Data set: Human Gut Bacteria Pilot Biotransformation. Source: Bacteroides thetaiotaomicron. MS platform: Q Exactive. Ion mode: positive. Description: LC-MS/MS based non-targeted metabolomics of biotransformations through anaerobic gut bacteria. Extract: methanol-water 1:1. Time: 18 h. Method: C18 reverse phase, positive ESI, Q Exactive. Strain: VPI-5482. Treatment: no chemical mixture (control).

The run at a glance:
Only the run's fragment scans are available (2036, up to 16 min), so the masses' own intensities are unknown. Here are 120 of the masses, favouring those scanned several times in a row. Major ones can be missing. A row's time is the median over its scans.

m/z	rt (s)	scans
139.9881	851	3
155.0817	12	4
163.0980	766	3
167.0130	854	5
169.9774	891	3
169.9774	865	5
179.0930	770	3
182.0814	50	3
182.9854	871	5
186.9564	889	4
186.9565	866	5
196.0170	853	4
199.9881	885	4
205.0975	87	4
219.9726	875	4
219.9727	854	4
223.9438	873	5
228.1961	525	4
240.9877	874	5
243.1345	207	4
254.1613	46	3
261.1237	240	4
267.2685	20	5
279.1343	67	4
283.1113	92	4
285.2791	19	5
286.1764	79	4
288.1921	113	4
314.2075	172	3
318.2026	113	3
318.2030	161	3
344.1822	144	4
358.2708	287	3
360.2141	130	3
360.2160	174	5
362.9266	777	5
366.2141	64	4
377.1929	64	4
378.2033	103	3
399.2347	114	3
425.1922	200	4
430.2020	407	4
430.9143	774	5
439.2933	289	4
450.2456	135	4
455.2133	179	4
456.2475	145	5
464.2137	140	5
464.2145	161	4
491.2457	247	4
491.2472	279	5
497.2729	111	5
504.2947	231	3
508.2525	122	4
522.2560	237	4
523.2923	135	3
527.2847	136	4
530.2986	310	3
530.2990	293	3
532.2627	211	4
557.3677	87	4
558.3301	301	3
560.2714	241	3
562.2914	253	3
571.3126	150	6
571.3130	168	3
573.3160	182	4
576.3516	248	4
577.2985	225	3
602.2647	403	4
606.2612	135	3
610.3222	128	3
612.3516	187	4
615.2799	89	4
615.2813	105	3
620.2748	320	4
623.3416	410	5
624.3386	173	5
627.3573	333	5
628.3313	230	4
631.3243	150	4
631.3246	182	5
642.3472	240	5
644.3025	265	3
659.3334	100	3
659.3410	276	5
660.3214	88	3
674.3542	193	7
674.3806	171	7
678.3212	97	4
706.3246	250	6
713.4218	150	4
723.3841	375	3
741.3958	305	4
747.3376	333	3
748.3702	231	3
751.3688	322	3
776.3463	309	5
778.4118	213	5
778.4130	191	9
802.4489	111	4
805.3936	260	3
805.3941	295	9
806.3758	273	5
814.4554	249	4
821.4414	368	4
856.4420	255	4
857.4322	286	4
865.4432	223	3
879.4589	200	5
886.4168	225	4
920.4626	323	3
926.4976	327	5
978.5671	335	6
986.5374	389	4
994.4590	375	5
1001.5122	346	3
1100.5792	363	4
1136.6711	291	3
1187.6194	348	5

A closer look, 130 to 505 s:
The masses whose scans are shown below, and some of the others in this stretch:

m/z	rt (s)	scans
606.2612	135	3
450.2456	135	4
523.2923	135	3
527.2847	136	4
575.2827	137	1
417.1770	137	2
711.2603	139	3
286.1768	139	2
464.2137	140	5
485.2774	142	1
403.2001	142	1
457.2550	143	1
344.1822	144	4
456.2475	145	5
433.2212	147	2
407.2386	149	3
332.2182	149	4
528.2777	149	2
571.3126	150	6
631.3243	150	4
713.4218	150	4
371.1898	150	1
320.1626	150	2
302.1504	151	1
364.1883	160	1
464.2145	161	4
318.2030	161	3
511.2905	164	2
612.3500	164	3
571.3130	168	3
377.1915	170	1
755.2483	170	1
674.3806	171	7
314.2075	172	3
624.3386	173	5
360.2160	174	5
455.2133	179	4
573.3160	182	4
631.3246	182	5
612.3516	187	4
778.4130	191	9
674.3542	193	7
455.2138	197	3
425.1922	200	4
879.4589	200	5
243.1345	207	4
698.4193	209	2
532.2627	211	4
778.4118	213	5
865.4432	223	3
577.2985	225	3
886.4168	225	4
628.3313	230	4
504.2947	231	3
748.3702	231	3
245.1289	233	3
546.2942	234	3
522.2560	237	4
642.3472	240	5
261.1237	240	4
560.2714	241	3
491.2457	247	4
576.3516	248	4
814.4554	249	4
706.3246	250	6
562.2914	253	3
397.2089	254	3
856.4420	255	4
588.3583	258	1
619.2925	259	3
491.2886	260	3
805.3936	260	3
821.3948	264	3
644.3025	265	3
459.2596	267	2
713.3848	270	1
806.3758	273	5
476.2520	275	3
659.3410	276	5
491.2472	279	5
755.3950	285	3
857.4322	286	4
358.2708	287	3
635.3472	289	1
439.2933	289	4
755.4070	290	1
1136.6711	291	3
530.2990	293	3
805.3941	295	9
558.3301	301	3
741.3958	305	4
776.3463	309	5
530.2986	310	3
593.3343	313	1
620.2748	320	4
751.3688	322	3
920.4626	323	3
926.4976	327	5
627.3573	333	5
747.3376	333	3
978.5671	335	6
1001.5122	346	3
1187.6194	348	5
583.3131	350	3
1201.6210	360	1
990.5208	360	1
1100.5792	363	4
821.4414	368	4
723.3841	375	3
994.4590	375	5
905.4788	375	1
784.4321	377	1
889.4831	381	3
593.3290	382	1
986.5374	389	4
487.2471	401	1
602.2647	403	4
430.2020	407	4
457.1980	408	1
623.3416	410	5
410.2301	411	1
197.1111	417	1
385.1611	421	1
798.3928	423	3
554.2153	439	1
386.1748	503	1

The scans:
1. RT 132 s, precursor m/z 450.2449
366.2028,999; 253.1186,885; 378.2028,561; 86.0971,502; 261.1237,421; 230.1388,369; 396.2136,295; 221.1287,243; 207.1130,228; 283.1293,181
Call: Probably not a sample metabolite as such: magnesium adduct ion, MgC18H39N4O5Cl+. Estimated probability 0.74.

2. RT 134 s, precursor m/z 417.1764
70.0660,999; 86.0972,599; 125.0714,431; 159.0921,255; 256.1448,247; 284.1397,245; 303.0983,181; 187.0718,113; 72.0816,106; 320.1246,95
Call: [M+H]+ of C20H24N4O6; probably O=C(O)CC(NC(=O)C(Cc1c[nH]c2ccccc12)NC(=O)C1CCCN1)C(=O)O or a near isomer. Estimated probability 0.73.
Fragment ions: 70.0660: C4H8N+; 72.0816: C4H10N+; 86.0972: C5H12N+; 125.0714: C6H9N2O+; 159.0921: C10H11N2+; 187.0718: C7H11N2O4+; 256.1448: C15H18N3O+; 284.1397: C16H18N3O2+; 303.0983: C15H15N2O5+; 320.1246: C15H18N3O5+ (loss of C5H7NO)

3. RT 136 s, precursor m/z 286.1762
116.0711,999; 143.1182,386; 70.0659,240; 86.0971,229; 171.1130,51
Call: Tentatively Ala-Val-Pro, CC(N)C(=O)NC(C(=O)N1CCCC1C(=O)O)C(C)C or a related isomer (C13H23N3O4, [M+H]+). Estimated probability 0.52.
Fragment ions: 70.0659: C4H8N+; 86.0971: C5H12N+; 116.0711: C5H10NO2+; 143.1182: C7H15N2O+; 171.1130: C8H15N2O2+

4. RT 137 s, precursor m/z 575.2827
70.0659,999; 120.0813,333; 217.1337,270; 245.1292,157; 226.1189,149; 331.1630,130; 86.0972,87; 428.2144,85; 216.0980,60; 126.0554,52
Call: [M+H]+ of C27H38N6O8; probably NC(=O)CCC(NC(=O)C1CCCN1C(=O)C1CCCN1C(=O)C(N)Cc1ccccc1)C(=O)NC(CO)C(=O)O or a near isomer. Estimated probability 0.73.
Fragment ions: 70.0659: C4H8N+; 86.0972: C5H12N+; 120.0813: C8H10N+; 126.0554: C6H8NO2+; 216.0980: C8H14N3O4+; 217.1337: C13H17N2O+; 226.1189: C10H16N3O3+; 245.1292: C14H17N2O2+; 331.1630: C13H23N4O6+; 428.2144: C18H30N5O7+

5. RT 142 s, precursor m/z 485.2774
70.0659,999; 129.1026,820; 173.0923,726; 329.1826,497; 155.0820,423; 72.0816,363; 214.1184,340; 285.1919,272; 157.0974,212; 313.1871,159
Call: By mass alone: 173.0923 C7H13N2O3+, 157.0974 C7H13N2O2+, 155.0820 C7H11N2O2+, 129.1026 C6H13N2O+, 72.0816 C4H10N+, 70.0659 C4H8N+. Possible markers: 70.0659 (proline immonium).

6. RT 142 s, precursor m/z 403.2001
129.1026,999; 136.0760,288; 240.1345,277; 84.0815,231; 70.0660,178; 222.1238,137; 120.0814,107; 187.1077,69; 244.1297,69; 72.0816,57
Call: Best ion formula, uncertain: C20H27N4O5+. A better scan would help confirm this. Estimated probability 0.73.
Fragment ions: 70.0660: C4H8N+; 72.0816: C4H10N+; 84.0815: C5H10N+; 120.0814: C8H10N+; 129.1026: C6H13N2O+; 136.0760: C8H10NO+; 187.1077: C8H15N2O3+; 222.1238: C11H16N3O2+; 240.1345: C11H18N3O3+; 244.1297: C10H18N3O4+
Ranked candidates for C20H26N4O5 [M+H]+: CC(O)C(NC(=O)C(Cc1c[nH]c2ccccc12)NC(=O)C1CCCN1)C(=O)O, p=0.47; something else, p=0.53

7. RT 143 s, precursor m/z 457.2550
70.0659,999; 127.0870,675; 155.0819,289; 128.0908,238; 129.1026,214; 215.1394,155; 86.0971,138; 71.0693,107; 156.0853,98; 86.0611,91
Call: By mass alone: 155.0819 C7H11N2O2+, 129.1026 C6H13N2O+, 127.0870 C6H11N2O+, 86.0971 C5H12N+, 70.0659 C4H8N+. Possible markers: 70.0659 (proline immonium). Tentative formulas, best first: C22H37N2O8+, score 0.38.

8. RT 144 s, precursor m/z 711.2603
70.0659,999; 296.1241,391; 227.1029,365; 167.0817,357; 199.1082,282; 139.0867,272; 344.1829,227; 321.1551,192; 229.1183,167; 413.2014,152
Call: By mass alone: 167.0817 C8H11N2O2+, 139.0867 C7H11N2O+, 70.0659 C4H8N+. Possible markers: 70.0659 (proline immonium).

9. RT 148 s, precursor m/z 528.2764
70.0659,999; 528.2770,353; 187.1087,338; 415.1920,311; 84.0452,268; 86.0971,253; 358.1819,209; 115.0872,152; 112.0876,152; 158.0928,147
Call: Best ion formula, uncertain: C22H38N7O8+. Estimated probability 0.53.
Fragment ions: 70.0659: C4H8N+; 84.0452: C4H6NO+; 86.0971: C5H12N+; 112.0876: C5H10N3+; 115.0872: C5H11N2O+; 158.0928: C6H12N3O2+; 187.1087: C8H15N2O3+; 528.2770: precursor

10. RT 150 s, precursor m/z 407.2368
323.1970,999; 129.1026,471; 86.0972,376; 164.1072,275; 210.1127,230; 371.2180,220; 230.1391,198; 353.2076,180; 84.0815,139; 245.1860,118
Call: By mass alone: 164.1072 C10H14NO+, 129.1026 C6H13N2O+, 86.0972 C5H12N+, 84.0815 C5H10N+. Possible markers: 86.0972 (leucine or isoleucine immonium).

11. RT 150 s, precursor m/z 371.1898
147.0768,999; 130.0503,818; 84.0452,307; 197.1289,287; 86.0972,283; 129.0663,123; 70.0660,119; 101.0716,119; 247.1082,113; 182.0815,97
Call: By mass alone: 147.0768 C5H11N2O3+, 130.0503 C5H8NO3+, 129.0663 C5H9N2O2+, 101.0716 C4H9N2O+, 86.0972 C5H12N+, 84.0452 C4H6NO+. Possible markers: 86.0972 (leucine or isoleucine immonium), 84.0452 (glutamate or glutamine fragment).

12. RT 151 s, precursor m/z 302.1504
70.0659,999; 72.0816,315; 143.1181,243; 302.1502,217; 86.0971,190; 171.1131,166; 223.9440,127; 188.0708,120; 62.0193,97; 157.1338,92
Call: [M+H]+ of C16H19N3O3; probably prolyltryptophan, O=C(O)C(Cc1c[nH]c2ccccc12)NC(=O)C1CCCN1 or a near isomer. Estimated probability 0.75.
Fragment ions: 70.0659: C4H8N+; 72.0816: C4H10N+; 86.0971: C5H12N+; 143.1181: C7H15N2O+; 171.1131: C8H15N2O2+; 188.0708: C11H10NO2+; 302.1502: precursor

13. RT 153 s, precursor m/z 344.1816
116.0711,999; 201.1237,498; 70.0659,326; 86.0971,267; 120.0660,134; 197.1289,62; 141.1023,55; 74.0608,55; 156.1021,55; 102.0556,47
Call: Tentatively Asp-Ile-Pro, CCC(C)C(NC(=O)C(N)CC(=O)O)C(=O)N1CCCC1C(=O)O or a related isomer (C15H25N3O6, [M+H]+). Estimated probability 0.57. Likely class: Carboxylic acids and derivatives.
Fragment ions: 70.0659: C4H8N+; 74.0608: C3H8NO+; 86.0971: C5H12N+; 102.0556: C4H8NO2+; 116.0711: C5H10NO2+; 120.0660: C4H10NO3+; 141.1023: C7H13N2O+; 156.1021: C8H14NO2+; 197.1289: C10H17N2O2+; 201.1237: C9H17N2O3+

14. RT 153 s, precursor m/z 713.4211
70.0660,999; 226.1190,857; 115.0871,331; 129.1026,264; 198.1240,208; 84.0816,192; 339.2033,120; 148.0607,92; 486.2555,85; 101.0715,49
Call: Likely formula C32H56N8O10 ([M+H]+, ion C32H57N8O10+). Estimated probability 0.85.
Fragment ions: 70.0660: C4H8N+; 84.0816: C5H10N+; 101.0715: C4H9N2O+; 115.0871: C5H11N2O+; 129.1026: C6H13N2O+; 148.0607: C5H10NO4+; 198.1240: C9H16N3O2+; 226.1190: C10H16N3O3+

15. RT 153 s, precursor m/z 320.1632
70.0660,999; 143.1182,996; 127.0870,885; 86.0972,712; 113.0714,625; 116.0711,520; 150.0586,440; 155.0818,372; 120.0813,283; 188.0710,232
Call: Best ion formula, uncertain: C16H22N3O4+. Estimated probability 0.72.
Fragment ions: 70.0660: C4H8N+; 86.0972: C5H12N+; 113.0714: C5H9N2O+; 116.0711: C5H10NO2+; 120.0813: C8H10N+; 127.0870: C6H11N2O+; 143.1182: C7H15N2O+; 155.0818: C7H11N2O2+; 188.0710: C11H10NO2+
Ranked candidates for C16H21N3O4 [M+H]+: Pro-Gly-Phe, O=C(CNC(=O)C1CCCN1)NC(Cc1ccccc1)C(=O)O, p=0.13; Phe-Pro-Gly, NC(Cc1ccccc1)C(=O)N1CCCC1C(=O)NCC(=O)O, p=0.08; Gly-Pro-Phe, NCC(=O)N1CCCC1C(=O)NC(Cc1ccccc1)C(=O)O, p=0.06; something else, p=0.73

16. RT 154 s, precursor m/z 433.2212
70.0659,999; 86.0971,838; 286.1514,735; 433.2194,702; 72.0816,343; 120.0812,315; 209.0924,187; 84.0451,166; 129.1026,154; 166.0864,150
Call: Likely formula C20H28N6O5 ([M+H]+, ion C20H29N6O5+). Estimated probability 0.82.
Fragment ions: 70.0659: C4H8N+; 72.0816: C4H10N+; 84.0451: C4H6NO+; 86.0971: C5H12N+; 120.0812: C8H10N+; 129.1026: C6H13N2O+; 166.0864: C9H12NO2+; 209.0924: C10H13N2O3+; 286.1514: C11H20N5O4+; 433.2194: precursor
Ranked candidates: N=C(N)NCCCC(NC(=O)C1CCC(=O)N1)C(=O)NC(Cc1ccccc1)C(=O)O as [M+H]+ (in silico), p=0.16; Glu-Arg-Phe, NC(N)=NCCCC(NC(=O)C(N)CCC(=O)O)C(=O)NC(Cc1ccccc1)C(=O)O as [M+H-H2O]+, p=0.05; something else, p=0.79

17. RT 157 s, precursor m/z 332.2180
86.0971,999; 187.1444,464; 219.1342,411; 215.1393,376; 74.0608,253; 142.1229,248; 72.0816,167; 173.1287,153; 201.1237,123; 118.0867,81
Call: Tentatively Ile-Thr-Val, CCC(C)C(N)C(=O)NC(C(=O)NC(C(=O)O)C(C)C)C(C)O or a related isomer (C15H29N3O5, [M+H]+). Estimated probability 0.52.
Fragment ions: 72.0816: C4H10N+; 74.0608: C3H8NO+; 86.0971: C5H12N+; 118.0867: C5H12NO2+; 142.1229: C8H16NO+; 173.1287: C8H17N2O2+; 187.1444: C9H19N2O2+; 201.1237: C9H17N2O3+; 215.1393: C10H19N2O3+; 219.1342: C9H19N2O4+
Ranked candidates for C15H29N3O5 [M+H]+: Ile-Thr-Val, CCC(C)C(N)C(=O)NC(C(=O)NC(C(=O)O)C(C)C)C(C)O, p=0.41; Leu-Thr-Val, CC(C)CC(N)C(=O)NC(C(=O)NC(C(=O)O)C(C)C)C(C)O, p=0.07; something else, p=0.52

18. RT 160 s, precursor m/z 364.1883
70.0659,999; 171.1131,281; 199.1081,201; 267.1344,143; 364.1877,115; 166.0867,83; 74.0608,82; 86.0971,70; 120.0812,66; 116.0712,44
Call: [M+H]+ of C18H25N3O5; probably Pro-Thr-Phe, CC(O)C(NC(=O)C1CCCN1)C(=O)NC(Cc1ccccc1)C(=O)O or a near isomer. Estimated probability 0.72.
Fragment ions: 70.0659: C4H8N+; 74.0608: C3H8NO+; 86.0971: C5H12N+; 116.0712: C5H10NO2+; 120.0812: C8H10N+; 166.0867: C9H12NO2+; 171.1131: C8H15N2O2+; 199.1081: C9H15N2O3+; 267.1344: C13H19N2O4+ (loss of C5H7NO); 364.1877: precursor

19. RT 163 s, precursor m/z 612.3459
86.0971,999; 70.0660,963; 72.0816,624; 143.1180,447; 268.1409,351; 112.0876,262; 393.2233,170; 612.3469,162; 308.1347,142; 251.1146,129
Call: Best ion formula, uncertain: C26H46N9O8+. A better scan would help confirm this. Estimated probability 0.70.
Fragment ions: 70.0660: C4H8N+; 72.0816: C4H10N+; 86.0971: C5H12N+; 112.0876: C5H10N3+; 143.1180: C7H15N2O+; 251.1146: C11H15N4O3+; 268.1409: C11H18N5O3+; 308.1347: C12H22NO8+; 393.2233: C17H33N2O8+; 612.3469: precursor

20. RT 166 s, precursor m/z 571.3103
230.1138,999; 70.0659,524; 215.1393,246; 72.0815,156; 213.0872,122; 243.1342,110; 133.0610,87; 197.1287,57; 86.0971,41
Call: By mass alone: 72.0815 C4H10N+, 70.0659 C4H8N+. Possible markers: 70.0659 (proline immonium).

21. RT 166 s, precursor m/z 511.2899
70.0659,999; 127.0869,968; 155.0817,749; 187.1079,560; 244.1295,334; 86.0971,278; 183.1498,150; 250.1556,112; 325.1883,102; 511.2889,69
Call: Best ion formula, uncertain: C23H39N6O7+. Estimated probability 0.58.
Fragment ions: 70.0659: C4H8N+; 86.0971: C5H12N+; 127.0869: C6H11N2O+; 155.0817: C7H11N2O2+; 183.1498: C10H19N2O+; 187.1079: C8H15N2O3+; 244.1295: C10H18N3O4+; 250.1556: C13H20N3O2+; 325.1883: C15H25N4O4+; 511.2889: precursor
Ranked candidates for C23H38N6O7 [M+H]+: CC(C)CC(NC(=O)C1CCCN1C(=O)CN)C(=O)NCC(=O)N1CCCC1C(=O)NC(C)C(=O)O (in silico), p=0.10; something else, p=0.90

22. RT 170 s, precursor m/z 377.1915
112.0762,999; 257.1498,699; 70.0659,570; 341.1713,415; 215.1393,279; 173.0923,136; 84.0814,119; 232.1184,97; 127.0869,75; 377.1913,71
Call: Mass differences fit 2 H2O to 341.1713, C6H10O5 to 215.1393. Tentative formulas, best first: C16H29N2O8+, score 0.55. Top candidate: [M+H]+ of C16H28N2O8. Assuming C16H29N2O8+: fragment formulas: 341.1713 C16H25N2O6+, 257.1498 C12H21N2O4+, 232.1184 C10H18NO5+, 215.1393 C10H19N2O3+, 173.0923 C7H13N2O3+, 127.0869 C6H11N2O+, 112.0762 C6H10NO+, 84.0814 C5H10N+, 70.0659 C4H8N+.

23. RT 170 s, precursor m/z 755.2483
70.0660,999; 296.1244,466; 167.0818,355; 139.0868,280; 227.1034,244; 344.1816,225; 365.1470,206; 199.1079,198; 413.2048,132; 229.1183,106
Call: Best ion formula, uncertain: C27H44N6O17P+. Estimated probability 0.53.
Fragment ions: 70.0660: C4H8N+; 227.1034: C10H15N2O4+; 296.1244: C13H18N3O5+; 344.1816: C15H26N3O6+

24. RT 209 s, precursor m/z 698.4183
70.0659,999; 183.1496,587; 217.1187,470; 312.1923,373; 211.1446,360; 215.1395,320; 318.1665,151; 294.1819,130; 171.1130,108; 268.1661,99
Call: By mass alone: 70.0659 C4H8N+. Possible markers: 70.0659 (proline immonium).

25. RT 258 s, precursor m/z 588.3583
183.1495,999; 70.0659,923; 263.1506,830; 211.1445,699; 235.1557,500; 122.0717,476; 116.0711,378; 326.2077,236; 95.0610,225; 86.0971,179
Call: By mass alone: 122.0717 C6H8N3+, 116.0711 C5H10NO2+, 95.0610 C5H7N2+, 86.0971 C5H12N+, 70.0659 C4H8N+. Possible markers: 86.0971 (leucine or isoleucine immonium), 70.0659 (proline immonium). Tentative formulas, best first: C31H50N5O4S+, score 0.09.

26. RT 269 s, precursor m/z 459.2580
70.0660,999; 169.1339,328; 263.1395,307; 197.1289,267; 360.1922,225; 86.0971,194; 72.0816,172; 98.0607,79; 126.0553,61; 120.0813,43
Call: By mass alone: 169.1339 C9H17N2O+, 126.0553 C6H8NO2+, 98.0607 C5H8NO+, 86.0971 C5H12N+, 72.0816 C4H10N+, 70.0660 C4H8N+. Possible markers: 86.0971 (leucine or isoleucine immonium), 70.0660 (proline immonium).

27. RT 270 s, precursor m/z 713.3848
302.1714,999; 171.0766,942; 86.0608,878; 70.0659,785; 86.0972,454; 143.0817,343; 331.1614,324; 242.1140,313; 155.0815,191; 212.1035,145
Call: By mass alone: 171.0766 C7H11N2O3+, 143.0817 C6H11N2O2+, 86.0972 C5H12N+, 86.0608 C4H8NO+, 70.0659 C4H8N+. Possible markers: 86.0972 (leucine or isoleucine immonium), 70.0659 (proline immonium).

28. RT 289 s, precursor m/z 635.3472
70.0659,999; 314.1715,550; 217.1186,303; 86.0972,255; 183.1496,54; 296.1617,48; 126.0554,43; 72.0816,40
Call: By mass alone: 86.0972 C5H12N+, 70.0659 C4H8N+. Possible markers: 86.0972 (leucine or isoleucine immonium), 70.0659 (proline immonium).

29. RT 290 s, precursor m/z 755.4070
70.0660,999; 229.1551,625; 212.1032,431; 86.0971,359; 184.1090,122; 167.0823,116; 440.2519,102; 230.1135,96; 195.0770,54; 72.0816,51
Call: By mass alone: 167.0823 C8H11N2O2+, 86.0971 C5H12N+, 70.0660 C4H8N+. Possible markers: 86.0971 (leucine or isoleucine immonium), 70.0660 (proline immonium).

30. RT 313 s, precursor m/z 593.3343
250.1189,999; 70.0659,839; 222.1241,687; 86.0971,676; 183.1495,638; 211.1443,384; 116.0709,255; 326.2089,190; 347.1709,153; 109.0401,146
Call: By mass alone: 116.0709 C5H10NO2+, 109.0401 C5H5N2O+, 86.0971 C5H12N+, 70.0659 C4H8N+. Possible markers: 86.0971 (leucine or isoleucine immonium), 70.0659 (proline immonium). Tentative formulas, best first: C33H45N4O6+, score 0.08.

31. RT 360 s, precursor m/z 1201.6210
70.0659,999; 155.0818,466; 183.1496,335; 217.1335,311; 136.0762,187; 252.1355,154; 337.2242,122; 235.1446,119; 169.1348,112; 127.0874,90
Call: Tentatively CCC(C)C(NC(=O)C1CCCN1C(=O)CNC(=O)C1CCCN1C(=O)C(Cc1ccccc1)NC(=O)C1CCCN1C(=O)C(N)Cc1ccc(O)cc1)C(=O)N1CCCC1C(=O)NC(CC(N)=O)C(=O)NC(CO)C(=O)NC(CC(C)C)C(=O)O or a related isomer (C59H84N12O15, [M+H]+). Estimated probability 0.52.
Fragment ions: 70.0659: C4H8N+; 127.0874: C6H11N2O+; 136.0762: C8H10NO+; 155.0818: C7H11N2O2+; 169.1348: C9H17N2O+; 183.1496: C10H19N2O+; 217.1335: C13H17N2O+; 235.1446: C13H19N2O2+; 252.1355: C12H18N3O3+

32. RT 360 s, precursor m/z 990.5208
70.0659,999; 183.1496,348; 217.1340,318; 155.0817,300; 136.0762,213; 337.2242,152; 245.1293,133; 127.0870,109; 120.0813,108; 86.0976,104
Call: By mass alone: 155.0817 C7H11N2O2+, 136.0762 C8H10NO+, 127.0870 C6H11N2O+, 120.0813 C8H10N+, 70.0659 C4H8N+. Possible markers: 136.0762 (tyrosine immonium), 70.0659 (proline immonium).

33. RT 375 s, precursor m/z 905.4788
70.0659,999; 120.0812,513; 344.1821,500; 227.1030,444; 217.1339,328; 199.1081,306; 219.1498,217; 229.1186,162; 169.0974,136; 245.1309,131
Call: [M+H]+ of C46H64N8O11; probably CC(NC(=O)C(NC(=O)C(N)Cc1ccccc1)C(C)C)C(=O)N1CCCC1C(=O)NC(Cc1ccccc1)C(=O)N1CCCC1C(=O)NC(CCC(=O)O)C(=O)NC(C(=O)O)C(C)C or a near isomer. Estimated probability 0.74.
Fragment ions: 70.0659: C4H8N+; 120.0812: C8H10N+; 169.0974: C8H13N2O2+; 199.1081: C9H15N2O3+; 217.1339: C13H17N2O+; 219.1498: C13H19N2O+; 227.1030: C10H15N2O4+; 229.1186: C10H17N2O4+; 344.1821: C15H26N3O6+

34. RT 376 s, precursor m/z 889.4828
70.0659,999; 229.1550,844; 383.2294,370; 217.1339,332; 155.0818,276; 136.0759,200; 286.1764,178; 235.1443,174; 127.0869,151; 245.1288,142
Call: Tentatively CCC(C)C(NC(=O)C1CCCN1C(=O)CNC(=O)C1CCCN1C(=O)C(Cc1ccccc1)NC(=O)C1CCCN1C(=O)C(Cc1ccc(O)cc1)NC(=O)C(N)C(C)C)C(=O)O or a related isomer (C46H64N8O10, [M+H]+). Estimated probability 0.52.
Fragment ions: 70.0659: C4H8N+; 127.0869: C6H11N2O+; 136.0759: C8H10NO+; 155.0818: C7H11N2O2+; 217.1339: C13H17N2O+; 229.1550: C11H21N2O3+; 235.1443: C13H19N2O2+; 245.1288: C14H17N2O2+; 286.1764: C13H24N3O4+
Ranked candidates for C46H64N8O10 [M+H]+: CCC(C)C(NC(=O)C1CCCN1C(=O)CNC(=O)C1CCCN1C(=O)C(Cc1ccccc1)NC(=O)C1CCCN1C(=O)C(Cc1ccc(O)cc1)NC(=O)C(N)C(C)C)C(=O)O, p=0.23; CCC(C)C(NC(=O)C1CCCN1C(=O)CNC(=O)C1CCCN1C(=O)C(Cc1ccccc1)NC(=O)C1CCCN1C(=O)C(NC(=O)C(N)Cc1ccc(O)cc1)C(C)C)C(=O)O (in silico), p=0.03; something else, p=0.74

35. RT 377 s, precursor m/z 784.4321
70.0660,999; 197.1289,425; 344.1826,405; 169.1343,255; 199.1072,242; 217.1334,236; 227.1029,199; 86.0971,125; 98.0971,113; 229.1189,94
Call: By mass alone: 169.1343 C9H17N2O+, 98.0971 C6H12N+, 86.0971 C5H12N+, 70.0660 C4H8N+. Possible markers: 70.0660 (proline immonium).

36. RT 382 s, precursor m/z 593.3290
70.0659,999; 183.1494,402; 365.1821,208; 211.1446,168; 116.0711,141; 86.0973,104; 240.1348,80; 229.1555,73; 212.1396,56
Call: Likely formula C28H44N6O8 ([M+H]+, ion C28H45N6O8+). Estimated probability 0.98. Likely class: Polypeptides.
Fragment ions: 70.0659: C4H8N+; 86.0973: C5H12N+; 116.0711: C5H10NO2+; 183.1494: C10H19N2O+; 211.1446: C11H19N2O2+; 212.1396: C10H18N3O2+; 229.1555: C11H21N2O3+; 240.1348: C11H18N3O3+; 365.1821: C17H25N4O5+

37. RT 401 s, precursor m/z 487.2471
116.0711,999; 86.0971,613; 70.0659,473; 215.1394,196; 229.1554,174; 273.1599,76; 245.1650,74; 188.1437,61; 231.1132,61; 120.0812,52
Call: By mass alone: 120.0812 C8H10N+, 116.0711 C5H10NO2+, 86.0971 C5H12N+, 70.0659 C4H8N+. Possible markers: 86.0971 (leucine or isoleucine immonium), 70.0659 (proline immonium).

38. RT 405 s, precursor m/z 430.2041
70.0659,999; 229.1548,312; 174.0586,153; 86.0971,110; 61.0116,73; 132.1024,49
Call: By mass alone: 86.0971 C5H12N+, 70.0659 C4H8N+. Possible markers: 70.0659 (proline immonium).

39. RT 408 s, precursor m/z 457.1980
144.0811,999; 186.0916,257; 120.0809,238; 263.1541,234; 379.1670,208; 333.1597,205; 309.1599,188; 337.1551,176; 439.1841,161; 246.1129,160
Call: Likely formula C24H28N2O7 ([M+H]+, ion C24H29N2O7+). Estimated probability 0.80.
Fragment ions: 120.0809: C8H10N+; 144.0811: C10H10N+; 186.0916: C12H12NO+; 246.1129: C14H16NO3+; 263.1541: C18H19N2+; 309.1599: C19H21N2O2+; 333.1597: C21H21N2O2+; 337.1551: C20H21N2O3+; 379.1670: C22H23N2O4+ (loss of C2H6O3)

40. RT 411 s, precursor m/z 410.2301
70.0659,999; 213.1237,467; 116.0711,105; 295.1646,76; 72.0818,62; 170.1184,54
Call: Likely formula C20H31N3O6 ([M+H]+, ion C20H32N3O6+). Estimated probability 0.99. Likely class: Carboxylic acids and derivatives.
Fragment ions: 70.0659: C4H8N+; 72.0818: C4H10N+; 116.0711: C5H10NO2+; 170.1184: C9H16NO2+; 213.1237: C10H17N2O3+
Ranked candidates for C20H31N3O6 [M+H]+: CC(C)(C)OC(=O)N1CCCC1C(=O)N1CCCC1C(=O)N1CCCC1C(=O)O, p=0.10; CC(C)C(=O)C(=O)NC(C(=O)N1CCCC1C(=O)N1CCCC1C(=O)O)C(C)C (in silico), p=0.06; something else, p=0.84

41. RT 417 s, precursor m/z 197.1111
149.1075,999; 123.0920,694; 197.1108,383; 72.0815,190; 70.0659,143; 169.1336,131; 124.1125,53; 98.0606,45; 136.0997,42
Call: Best ion formula, uncertain: C10H17N2S+. Estimated probability 0.55.
Fragment ions: 70.0659: C4H8N+; 72.0815: C4H10N+; 123.0920: C7H11N2+ (loss of C3H6S); 124.1125: C8H14N+ (loss of C2H3NS); 149.1075: C9H13N2+ (loss of CH4S); 197.1108: precursor

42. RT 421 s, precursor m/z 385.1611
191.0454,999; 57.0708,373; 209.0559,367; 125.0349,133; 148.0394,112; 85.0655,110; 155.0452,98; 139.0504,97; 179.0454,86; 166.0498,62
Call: Likely formula C17H24N2O8 ([M+H]+, ion C17H25N2O8+). Estimated probability 0.97.
Fragment ions: 57.0708: C4H9+; 85.0655: C5H9O+; 125.0349: C5H5N2O2+; 139.0504: C6H7N2O2+; 148.0394: C8H6NO2+; 155.0452: C6H7N2O3+; 166.0498: C8H8NO3+; 179.0454: C8H7N2O3+; 191.0454: C9H7N2O3+; 209.0559: C9H9N2O4+

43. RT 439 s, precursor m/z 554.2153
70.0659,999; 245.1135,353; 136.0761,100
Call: By mass alone: 136.0761 C8H10NO+, 70.0659 C4H8N+. Possible markers: 70.0659 (proline immonium).

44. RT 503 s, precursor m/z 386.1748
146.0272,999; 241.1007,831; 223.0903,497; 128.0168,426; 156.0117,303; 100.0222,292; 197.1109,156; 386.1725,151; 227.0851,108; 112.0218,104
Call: Tentative formulas, best first: C17H28N3O5S+, score 0.52. Top candidate: [M+H]+ of C17H27N3O5S. Assuming C17H28N3O5S+: assigned product ions: 241.1007 C11H17N2O2S+, 227.0851 C10H15N2O2S+, 223.0903 C11H15N2OS+, 197.1109 C10H17N2S+, 156.0117 C6H6NO2S+, 146.0272 C5H8NO2S+, 128.0168 C5H6NOS+, 112.0218 C5H6NS+, 100.0222 C4H6NS+.

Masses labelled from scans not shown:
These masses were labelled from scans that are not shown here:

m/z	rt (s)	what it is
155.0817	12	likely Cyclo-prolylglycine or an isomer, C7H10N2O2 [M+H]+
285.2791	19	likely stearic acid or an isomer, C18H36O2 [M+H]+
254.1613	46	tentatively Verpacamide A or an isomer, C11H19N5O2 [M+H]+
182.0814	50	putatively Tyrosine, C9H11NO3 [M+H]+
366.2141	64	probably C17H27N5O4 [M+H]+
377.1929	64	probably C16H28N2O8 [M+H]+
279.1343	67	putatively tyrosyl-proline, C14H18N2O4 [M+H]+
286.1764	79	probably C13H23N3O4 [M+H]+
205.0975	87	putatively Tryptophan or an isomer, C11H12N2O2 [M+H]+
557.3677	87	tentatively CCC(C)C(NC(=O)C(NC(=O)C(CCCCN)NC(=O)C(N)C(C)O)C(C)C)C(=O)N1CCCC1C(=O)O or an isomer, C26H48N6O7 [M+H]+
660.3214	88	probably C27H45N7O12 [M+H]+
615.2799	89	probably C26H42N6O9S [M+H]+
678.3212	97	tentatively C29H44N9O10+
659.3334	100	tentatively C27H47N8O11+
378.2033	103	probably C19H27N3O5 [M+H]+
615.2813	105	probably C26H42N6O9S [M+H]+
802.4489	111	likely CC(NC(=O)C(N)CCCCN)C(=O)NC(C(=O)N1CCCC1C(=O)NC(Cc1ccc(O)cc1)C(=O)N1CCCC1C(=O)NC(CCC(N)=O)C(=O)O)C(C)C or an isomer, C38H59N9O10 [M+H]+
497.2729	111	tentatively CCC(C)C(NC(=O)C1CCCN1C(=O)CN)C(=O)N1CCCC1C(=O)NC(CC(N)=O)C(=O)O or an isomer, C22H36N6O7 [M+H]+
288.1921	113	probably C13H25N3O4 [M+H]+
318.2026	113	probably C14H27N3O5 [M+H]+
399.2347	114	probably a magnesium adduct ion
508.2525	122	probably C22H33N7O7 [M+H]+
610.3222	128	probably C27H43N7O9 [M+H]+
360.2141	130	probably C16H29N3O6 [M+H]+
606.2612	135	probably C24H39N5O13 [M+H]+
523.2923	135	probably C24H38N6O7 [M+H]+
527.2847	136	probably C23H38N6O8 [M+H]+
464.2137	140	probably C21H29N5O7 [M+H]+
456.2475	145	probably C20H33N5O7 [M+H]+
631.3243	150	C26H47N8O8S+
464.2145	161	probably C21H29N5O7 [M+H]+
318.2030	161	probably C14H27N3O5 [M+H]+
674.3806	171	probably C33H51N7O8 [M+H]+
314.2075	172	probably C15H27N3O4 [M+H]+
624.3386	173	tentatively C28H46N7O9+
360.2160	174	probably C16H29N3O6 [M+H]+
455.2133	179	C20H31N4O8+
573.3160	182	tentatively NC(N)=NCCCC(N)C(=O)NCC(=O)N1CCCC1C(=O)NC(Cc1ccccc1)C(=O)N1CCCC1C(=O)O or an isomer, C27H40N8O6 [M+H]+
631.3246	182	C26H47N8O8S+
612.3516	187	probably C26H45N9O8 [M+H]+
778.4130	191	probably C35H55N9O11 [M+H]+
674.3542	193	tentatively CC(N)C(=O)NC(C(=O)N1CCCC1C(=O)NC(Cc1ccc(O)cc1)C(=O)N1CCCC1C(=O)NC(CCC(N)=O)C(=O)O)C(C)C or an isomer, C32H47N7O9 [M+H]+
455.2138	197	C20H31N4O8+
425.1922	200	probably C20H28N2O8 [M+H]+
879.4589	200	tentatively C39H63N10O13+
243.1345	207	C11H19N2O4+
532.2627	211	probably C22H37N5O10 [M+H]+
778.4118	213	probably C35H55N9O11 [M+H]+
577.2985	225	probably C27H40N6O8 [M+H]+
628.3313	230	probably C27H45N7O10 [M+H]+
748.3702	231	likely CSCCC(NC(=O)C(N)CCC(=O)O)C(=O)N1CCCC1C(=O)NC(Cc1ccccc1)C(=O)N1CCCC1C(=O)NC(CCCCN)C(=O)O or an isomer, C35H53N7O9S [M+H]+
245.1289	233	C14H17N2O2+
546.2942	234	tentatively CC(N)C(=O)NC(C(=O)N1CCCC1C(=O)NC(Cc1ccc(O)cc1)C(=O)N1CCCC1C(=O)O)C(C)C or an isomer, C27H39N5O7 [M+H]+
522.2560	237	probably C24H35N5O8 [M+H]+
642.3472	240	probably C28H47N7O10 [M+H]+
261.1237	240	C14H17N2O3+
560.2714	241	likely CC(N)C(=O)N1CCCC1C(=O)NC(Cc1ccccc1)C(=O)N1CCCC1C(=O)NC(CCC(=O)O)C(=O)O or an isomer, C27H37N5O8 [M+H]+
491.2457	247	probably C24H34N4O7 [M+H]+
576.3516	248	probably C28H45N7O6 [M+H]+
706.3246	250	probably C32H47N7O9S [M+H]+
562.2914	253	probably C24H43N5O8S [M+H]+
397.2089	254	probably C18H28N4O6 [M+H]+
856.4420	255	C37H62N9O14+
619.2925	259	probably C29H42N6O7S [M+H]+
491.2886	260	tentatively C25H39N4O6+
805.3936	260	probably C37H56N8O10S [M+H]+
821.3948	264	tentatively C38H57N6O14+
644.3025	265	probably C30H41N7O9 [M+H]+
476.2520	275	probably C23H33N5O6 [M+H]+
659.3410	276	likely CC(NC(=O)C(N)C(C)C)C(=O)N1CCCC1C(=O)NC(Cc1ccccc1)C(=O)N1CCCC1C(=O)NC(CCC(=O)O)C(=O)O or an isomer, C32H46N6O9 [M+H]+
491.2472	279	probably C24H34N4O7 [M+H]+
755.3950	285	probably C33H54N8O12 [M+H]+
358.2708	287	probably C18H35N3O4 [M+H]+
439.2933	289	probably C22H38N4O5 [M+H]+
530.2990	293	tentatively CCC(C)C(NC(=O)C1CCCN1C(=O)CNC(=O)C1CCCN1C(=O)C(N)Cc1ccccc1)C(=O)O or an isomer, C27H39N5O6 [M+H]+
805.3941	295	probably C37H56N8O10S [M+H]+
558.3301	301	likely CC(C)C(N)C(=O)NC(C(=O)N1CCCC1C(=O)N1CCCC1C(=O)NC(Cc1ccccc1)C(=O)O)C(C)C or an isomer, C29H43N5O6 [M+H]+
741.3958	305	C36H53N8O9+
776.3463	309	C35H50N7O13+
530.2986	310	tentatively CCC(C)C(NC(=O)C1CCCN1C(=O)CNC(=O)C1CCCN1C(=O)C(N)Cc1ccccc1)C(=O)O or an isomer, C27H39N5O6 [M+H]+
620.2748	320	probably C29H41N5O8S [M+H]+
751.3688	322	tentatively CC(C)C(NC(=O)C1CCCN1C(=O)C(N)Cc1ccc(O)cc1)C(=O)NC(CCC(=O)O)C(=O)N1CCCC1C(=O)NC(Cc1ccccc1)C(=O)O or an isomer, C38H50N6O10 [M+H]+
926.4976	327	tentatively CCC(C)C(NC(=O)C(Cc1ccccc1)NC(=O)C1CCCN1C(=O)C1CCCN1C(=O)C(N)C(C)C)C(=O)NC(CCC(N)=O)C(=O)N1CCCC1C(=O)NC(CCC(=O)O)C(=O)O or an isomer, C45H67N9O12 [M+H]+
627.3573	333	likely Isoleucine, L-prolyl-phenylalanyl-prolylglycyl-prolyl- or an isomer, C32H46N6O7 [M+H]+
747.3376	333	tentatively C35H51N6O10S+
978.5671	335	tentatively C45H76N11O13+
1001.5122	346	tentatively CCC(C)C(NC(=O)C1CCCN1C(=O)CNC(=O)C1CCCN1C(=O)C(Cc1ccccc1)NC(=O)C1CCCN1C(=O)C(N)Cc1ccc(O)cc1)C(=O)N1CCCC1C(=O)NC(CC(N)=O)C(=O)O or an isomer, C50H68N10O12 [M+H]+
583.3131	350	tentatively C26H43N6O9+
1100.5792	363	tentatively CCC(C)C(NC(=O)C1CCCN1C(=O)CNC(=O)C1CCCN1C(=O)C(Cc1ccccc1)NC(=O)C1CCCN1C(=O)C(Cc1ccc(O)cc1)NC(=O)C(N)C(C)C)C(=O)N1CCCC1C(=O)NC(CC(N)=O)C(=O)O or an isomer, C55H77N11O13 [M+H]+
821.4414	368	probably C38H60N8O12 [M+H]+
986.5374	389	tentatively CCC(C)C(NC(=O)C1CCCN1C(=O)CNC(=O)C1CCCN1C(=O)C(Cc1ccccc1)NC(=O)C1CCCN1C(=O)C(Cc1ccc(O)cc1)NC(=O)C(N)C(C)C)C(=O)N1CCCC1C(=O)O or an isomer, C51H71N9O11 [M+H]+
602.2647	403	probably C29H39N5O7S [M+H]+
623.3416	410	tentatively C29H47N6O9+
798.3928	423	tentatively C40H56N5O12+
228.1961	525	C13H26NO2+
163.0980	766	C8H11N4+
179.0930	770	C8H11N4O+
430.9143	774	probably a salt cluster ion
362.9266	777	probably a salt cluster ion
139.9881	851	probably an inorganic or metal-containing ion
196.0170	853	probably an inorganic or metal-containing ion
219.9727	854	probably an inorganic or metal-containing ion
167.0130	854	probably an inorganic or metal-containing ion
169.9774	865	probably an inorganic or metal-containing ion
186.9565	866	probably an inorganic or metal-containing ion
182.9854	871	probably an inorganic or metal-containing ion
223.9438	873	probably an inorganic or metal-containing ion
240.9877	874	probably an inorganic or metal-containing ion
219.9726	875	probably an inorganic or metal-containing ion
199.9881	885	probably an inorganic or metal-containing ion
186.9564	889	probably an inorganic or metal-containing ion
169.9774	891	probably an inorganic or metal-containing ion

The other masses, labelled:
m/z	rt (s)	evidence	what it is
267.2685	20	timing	probably [M+H-H2O]+ of the molecule that gives 285.2791 (likely stearic acid or an isomer)
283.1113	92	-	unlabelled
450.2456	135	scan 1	probably a magnesium adduct ion
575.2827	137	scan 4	likely NC(=O)CCC(NC(=O)C1CCCN1C(=O)C1CCCN1C(=O)C(N)Cc1ccccc1)C(=O)NC(CO)C(=O)O or an isomer, C27H38N6O8 [M+H]+
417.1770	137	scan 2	likely O=C(O)CC(NC(=O)C(Cc1c[nH]c2ccccc12)NC(=O)C1CCCN1)C(=O)O or an isomer, C20H24N4O6 [M+H]+
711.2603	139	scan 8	unlabelled
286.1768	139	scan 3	tentatively Ala-Val-Pro or an isomer, C13H23N3O4 [M+H]+
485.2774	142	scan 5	unlabelled
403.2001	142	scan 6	tentatively C20H27N4O5+
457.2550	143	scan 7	unlabelled
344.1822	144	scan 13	tentatively Asp-Ile-Pro or an isomer, C15H25N3O6 [M+H]+
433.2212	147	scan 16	probably C20H28N6O5 [M+H]+
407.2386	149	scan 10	unlabelled
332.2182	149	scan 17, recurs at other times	tentatively Ile-Thr-Val or an isomer, C15H29N3O5 [M+H]+ (perhaps background, or a peak's tail)
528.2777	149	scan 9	tentatively C22H38N7O8+
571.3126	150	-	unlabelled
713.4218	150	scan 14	probably C32H56N8O10 [M+H]+
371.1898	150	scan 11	unlabelled
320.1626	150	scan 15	tentatively C16H22N3O4+
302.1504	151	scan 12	likely prolyltryptophan or an isomer, C16H19N3O3 [M+H]+
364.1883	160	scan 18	likely Pro-Thr-Phe or an isomer, C18H25N3O5 [M+H]+
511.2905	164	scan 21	tentatively C23H39N6O7+
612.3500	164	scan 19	tentatively C26H46N9O8+
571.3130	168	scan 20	unlabelled
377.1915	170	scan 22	unlabelled
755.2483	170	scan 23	tentatively C27H44N6O17P+
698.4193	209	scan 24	unlabelled
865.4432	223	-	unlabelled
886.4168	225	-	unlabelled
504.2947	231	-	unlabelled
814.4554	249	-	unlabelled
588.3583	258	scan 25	unlabelled
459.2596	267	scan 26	unlabelled
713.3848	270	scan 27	unlabelled
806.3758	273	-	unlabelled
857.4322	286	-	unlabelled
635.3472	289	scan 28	unlabelled
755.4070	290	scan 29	unlabelled
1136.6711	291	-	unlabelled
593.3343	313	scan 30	unlabelled
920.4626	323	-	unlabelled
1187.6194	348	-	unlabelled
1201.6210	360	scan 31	tentatively CCC(C)C(NC(=O)C1CCCN1C(=O)CNC(=O)C1CCCN1C(=O)C(Cc1ccccc1)NC(=O)C1CCCN1C(=O)C(N)Cc1ccc(O)cc1)C(=O)N1CCCC1C(=O)NC(CC(N)=O)C(=O)NC(CO)C(=O)NC(CC(C)C)C(=O)O or an isomer, C59H84N12O15 [M+H]+
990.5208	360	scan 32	unlabelled
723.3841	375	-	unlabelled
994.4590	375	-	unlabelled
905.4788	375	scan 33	likely CC(NC(=O)C(NC(=O)C(N)Cc1ccccc1)C(C)C)C(=O)N1CCCC1C(=O)NC(Cc1ccccc1)C(=O)N1CCCC1C(=O)NC(CCC(=O)O)C(=O)NC(C(=O)O)C(C)C or an isomer, C46H64N8O11 [M+H]+
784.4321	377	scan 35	unlabelled
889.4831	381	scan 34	tentatively CCC(C)C(NC(=O)C1CCCN1C(=O)CNC(=O)C1CCCN1C(=O)C(Cc1ccccc1)NC(=O)C1CCCN1C(=O)C(Cc1ccc(O)cc1)NC(=O)C(N)C(C)C)C(=O)O or an isomer, C46H64N8O10 [M+H]+
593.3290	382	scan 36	probably C28H44N6O8 [M+H]+
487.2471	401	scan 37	unlabelled
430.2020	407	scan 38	unlabelled
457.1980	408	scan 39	probably C24H28N2O7 [M+H]+
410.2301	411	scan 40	probably C20H31N3O6 [M+H]+
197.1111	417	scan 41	tentatively C10H17N2S+
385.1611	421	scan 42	probably C17H24N2O8 [M+H]+
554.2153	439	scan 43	unlabelled
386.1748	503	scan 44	unlabelled

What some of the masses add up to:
- At 19 s, 2 masses probably come from one molecule, likely stearic acid or an isomer (C18H36O2): 285.2791 [M+H]+ and 267.2685 [M+H-H2O]+.